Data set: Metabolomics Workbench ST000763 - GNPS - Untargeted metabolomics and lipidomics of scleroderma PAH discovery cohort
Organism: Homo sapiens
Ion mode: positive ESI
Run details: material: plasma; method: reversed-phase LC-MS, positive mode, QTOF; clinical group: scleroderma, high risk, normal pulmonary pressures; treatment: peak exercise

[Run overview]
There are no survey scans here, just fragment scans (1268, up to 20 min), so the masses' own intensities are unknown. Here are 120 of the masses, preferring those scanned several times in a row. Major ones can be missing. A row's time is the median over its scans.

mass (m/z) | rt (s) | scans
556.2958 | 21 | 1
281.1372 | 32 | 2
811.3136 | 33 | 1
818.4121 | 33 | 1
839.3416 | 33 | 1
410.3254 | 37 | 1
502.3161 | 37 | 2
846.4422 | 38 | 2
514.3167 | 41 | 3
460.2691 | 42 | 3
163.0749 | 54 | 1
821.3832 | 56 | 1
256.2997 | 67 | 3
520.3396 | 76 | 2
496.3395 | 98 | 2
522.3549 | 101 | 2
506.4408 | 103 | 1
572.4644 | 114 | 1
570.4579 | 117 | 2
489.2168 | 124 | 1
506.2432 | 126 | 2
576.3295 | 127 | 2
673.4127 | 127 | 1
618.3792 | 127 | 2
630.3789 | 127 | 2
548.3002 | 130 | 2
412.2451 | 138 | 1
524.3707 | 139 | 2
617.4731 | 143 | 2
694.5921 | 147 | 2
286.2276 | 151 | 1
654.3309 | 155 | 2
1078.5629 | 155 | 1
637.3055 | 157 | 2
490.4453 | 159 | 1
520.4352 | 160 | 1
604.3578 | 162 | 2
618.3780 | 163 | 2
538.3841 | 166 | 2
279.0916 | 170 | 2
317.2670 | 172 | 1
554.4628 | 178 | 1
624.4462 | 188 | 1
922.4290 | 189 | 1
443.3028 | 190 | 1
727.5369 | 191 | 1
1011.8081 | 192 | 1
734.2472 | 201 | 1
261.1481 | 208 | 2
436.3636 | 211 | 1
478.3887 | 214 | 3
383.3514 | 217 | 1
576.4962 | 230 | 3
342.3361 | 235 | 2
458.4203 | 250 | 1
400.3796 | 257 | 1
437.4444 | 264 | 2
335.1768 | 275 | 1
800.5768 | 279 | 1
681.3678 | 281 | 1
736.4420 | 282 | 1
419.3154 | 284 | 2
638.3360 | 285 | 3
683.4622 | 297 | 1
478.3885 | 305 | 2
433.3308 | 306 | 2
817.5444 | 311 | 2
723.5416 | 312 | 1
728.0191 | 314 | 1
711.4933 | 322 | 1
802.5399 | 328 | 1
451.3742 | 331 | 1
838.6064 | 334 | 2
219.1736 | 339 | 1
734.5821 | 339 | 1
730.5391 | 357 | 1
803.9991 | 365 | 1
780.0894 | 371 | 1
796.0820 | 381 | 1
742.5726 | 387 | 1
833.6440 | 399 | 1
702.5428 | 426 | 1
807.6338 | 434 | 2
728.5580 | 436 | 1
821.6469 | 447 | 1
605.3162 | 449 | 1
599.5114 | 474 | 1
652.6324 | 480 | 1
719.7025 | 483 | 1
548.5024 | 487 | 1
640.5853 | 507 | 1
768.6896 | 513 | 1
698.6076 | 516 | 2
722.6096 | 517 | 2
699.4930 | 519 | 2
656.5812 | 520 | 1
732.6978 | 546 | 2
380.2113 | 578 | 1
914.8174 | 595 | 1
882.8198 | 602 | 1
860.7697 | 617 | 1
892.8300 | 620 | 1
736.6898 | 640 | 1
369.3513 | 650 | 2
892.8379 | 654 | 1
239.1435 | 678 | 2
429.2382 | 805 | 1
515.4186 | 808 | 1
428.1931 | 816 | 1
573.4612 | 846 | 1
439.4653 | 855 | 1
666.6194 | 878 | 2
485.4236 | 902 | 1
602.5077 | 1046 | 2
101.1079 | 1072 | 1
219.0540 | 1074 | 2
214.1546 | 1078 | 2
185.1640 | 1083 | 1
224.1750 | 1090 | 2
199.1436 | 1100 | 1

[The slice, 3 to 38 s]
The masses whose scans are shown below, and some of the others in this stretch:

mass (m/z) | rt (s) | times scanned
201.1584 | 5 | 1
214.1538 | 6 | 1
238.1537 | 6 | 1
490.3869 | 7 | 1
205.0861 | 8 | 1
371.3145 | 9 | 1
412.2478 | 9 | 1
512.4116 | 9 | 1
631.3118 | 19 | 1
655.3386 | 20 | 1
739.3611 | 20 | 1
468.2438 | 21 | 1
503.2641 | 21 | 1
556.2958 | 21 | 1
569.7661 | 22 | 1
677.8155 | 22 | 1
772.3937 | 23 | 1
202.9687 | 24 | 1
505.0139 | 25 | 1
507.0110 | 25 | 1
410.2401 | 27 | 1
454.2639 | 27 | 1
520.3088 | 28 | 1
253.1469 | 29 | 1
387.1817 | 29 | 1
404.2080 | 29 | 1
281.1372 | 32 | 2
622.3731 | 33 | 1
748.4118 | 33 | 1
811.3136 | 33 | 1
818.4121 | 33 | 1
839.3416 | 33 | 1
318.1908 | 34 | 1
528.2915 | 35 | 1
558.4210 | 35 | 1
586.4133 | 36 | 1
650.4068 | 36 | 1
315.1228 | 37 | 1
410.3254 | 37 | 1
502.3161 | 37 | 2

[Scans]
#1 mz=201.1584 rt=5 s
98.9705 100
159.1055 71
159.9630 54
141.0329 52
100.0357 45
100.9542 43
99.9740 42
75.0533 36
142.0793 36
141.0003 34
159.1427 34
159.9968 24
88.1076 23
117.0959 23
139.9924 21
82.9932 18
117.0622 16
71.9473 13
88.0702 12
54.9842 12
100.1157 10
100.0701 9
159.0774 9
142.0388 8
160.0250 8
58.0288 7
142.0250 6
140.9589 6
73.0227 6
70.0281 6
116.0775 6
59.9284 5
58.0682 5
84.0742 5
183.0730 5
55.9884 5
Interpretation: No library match. No formula scored well. Fragments with one fitting formula: 70.0281 C3H4NO+, 58.0288 C2H4NO+.

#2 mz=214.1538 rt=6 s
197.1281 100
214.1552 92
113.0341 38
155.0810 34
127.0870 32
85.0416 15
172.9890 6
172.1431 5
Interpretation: Ion formula probably C10H20N3O2+. Estimated probability 0.74.
Fragment ions: m/z 214.1552 C10H20N3O2+ (precursor); m/z 197.1281 C10H17N2O2+ (NH3 lost); m/z 155.0810 C7H11N2O2+ (C3H9N lost); m/z 127.0870 C6H11N2O+ (C4H9NO lost); m/z 113.0341 C4H5N2O2+ (C6H15N lost)

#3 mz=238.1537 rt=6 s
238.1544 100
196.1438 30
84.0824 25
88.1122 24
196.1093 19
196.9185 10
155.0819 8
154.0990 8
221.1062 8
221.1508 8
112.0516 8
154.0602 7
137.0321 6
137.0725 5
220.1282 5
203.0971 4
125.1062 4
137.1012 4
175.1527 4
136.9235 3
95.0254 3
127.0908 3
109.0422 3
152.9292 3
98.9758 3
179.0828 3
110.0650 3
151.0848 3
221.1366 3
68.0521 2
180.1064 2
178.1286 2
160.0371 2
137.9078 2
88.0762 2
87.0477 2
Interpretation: Ion formula probably C12H20N3O2+. Another ion of the same compound would help confirm this.

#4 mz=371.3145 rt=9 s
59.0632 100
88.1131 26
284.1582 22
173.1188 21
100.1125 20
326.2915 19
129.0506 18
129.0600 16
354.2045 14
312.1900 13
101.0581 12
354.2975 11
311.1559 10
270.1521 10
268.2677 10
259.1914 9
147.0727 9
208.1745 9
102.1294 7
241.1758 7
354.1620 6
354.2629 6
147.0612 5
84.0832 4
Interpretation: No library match. No formula scored well. Fragments with one fitting formula: 100.1125 C6H14N+, 88.1131 C5H14N+.

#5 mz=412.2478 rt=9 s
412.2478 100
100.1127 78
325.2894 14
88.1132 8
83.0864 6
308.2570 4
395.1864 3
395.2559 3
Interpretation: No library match. Ranked ion formulas (unconfirmed): C25H34NO4+ 0.29. Fragments with one fitting formula: 100.1127 C6H14N+, 83.0864 C6H11+.

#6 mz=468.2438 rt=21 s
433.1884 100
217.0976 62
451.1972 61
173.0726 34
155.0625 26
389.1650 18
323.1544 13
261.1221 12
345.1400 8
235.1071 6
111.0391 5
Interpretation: Composition C20H38NO11+; not identified further. A better scan would help confirm this. Some main peaks are unassigned, so the spectrum may be mixed.

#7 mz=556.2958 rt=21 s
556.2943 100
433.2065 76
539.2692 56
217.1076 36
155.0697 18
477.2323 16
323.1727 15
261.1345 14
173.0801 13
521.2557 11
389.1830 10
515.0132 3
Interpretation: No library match. No formula scored well. Precursor loses NH3 to 539.2692.

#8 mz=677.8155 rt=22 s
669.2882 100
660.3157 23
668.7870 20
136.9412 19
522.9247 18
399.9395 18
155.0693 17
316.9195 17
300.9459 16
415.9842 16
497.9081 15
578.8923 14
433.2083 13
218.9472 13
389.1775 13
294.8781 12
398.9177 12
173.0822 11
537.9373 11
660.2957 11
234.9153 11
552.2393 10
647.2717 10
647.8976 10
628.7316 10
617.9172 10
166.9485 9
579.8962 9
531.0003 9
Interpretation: Likely inorganic or metal-containing ion. Estimated probability 0.65.

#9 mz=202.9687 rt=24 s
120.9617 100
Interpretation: Reads as salt cluster ion (C4H6O4Na2K+). Estimated probability 0.97.

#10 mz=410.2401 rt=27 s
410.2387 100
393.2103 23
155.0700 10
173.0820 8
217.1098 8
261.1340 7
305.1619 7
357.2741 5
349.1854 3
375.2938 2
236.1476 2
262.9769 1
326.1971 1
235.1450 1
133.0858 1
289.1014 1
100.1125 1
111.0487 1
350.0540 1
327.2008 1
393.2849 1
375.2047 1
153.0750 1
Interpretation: Ion formula probably C18H36NO9+. Estimated probability 0.90.
Fragment ions: m/z 410.2387 C18H36NO9+ (precursor); m/z 349.1854 C16H29O8+ (C2H7NO lost); m/z 327.2008 C14H31O8+ (C4H5NO lost); m/z 326.1971 C17H28NO5+; m/z 305.1619 C17H23NO4+•; m/z 261.1340 C12H21O6+ (C6H15NO3 lost); m/z 217.1098 C13H15NO2+•; m/z 173.0820 C8H13O4+; m/z 155.0700 C8H11O3+; m/z 133.0858 C6H13O3+

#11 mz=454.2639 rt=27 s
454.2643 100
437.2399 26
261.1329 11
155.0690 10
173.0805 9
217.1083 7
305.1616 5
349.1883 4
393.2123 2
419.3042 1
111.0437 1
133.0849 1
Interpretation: Ion C20H40NO10+, likely [M+NH4]+ of C20H36O10; structure open. Estimated probability 0.94. Class: Carboxylic acids and derivatives.
Fragment ions: m/z 454.2643 C20H40NO10+ (precursor); m/z 437.2399 C20H37O10+ (NH3 lost); m/z 393.2123 C18H33O9+ (C2H7NO lost); m/z 305.1616 C14H25O7+ (C6H15NO3 lost); m/z 261.1329 C12H21O6+ (C8H19NO4 lost); m/z 217.1083 C10H17O5+; m/z 173.0805 C8H13O4+; m/z 111.0437 C6H7O2+
Possible structures for C20H36O10 [M+NH4]+ (probability): O=C1CCCCC(=O)OCCOCCOCCOCCOCCOCCOCCO1 (in silico): 0.15; something else: 0.85

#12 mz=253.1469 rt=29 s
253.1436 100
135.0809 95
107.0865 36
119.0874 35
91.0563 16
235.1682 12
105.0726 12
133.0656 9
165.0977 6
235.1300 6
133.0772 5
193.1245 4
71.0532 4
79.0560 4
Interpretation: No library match. No formula scored well. Fragments with one fitting formula: 107.0865 C8H11+.

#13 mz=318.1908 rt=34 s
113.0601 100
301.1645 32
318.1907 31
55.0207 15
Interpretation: The ion is best explained as C15H28NO6+.
Fragment ions: m/z 318.1907 C15H28NO6+ (precursor); m/z 301.1645 C15H25O6+ (NH3 lost); m/z 113.0601 C6H9O2+

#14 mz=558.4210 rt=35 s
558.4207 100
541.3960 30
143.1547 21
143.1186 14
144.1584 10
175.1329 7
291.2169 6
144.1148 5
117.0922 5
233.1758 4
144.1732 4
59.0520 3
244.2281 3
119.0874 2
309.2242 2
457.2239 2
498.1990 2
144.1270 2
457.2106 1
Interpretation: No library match. Ranked ion formulas (unconfirmed): C28H56N5O6+ 0.45. Precursor loses NH3 to 541.3960. Fragments with one fitting formula: 143.1547 C8H19N2+, 143.1186 C7H15N2O+.

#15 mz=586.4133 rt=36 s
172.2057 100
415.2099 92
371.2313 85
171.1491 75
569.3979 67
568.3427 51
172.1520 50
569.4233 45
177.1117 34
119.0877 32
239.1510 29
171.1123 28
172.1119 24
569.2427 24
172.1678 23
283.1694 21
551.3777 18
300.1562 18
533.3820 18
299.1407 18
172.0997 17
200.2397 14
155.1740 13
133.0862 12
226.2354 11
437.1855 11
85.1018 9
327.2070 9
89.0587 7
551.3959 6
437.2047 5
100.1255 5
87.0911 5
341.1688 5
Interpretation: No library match. No formula scored well. Precursor loses H2O + NH3 to 551.3777. Fragments with one fitting formula: 172.2057 C11H26N+, 172.1119 C12H14N+, 133.0862 C6H13O3+, 85.1018 C6H13+.

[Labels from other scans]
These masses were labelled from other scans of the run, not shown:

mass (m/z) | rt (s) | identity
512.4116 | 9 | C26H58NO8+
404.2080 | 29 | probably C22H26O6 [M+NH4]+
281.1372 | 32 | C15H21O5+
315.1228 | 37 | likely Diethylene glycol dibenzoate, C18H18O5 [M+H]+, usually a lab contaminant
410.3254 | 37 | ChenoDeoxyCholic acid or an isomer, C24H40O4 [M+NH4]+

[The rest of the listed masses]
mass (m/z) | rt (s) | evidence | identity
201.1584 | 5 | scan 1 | unknown
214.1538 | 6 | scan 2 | tentatively C10H20N3O2+
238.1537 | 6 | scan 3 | tentatively C12H20N3O2+
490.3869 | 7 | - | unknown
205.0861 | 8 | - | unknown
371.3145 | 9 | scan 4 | unknown
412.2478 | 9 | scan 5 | unknown
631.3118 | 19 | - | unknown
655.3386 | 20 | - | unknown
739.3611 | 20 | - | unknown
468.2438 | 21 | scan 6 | probably C20H38NO11+ (the spectrum may be mixed)
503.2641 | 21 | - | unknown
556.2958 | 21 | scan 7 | unknown
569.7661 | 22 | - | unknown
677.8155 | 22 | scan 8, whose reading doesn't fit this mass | unknown
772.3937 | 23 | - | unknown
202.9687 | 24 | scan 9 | probably a salt cluster ion
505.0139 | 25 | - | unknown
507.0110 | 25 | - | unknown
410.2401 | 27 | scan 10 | tentatively C18H36NO9+
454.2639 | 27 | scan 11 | probably C20H36O10 [M+NH4]+
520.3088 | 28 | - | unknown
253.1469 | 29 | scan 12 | unknown
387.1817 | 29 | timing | probably [M+H]+ of the molecule that gives 404.2080 (C22H26O6)
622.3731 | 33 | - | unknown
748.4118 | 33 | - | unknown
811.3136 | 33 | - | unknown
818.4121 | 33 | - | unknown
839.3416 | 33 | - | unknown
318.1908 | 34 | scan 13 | C15H28NO6+
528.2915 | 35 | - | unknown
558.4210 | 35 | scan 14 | unknown
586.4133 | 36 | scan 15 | unknown
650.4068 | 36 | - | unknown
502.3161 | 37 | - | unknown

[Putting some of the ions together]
- At 29 s, 2 masses probably come from one molecule, C22H26O6: 404.2080 [M+NH4]+ and 387.1817 [M+H]+.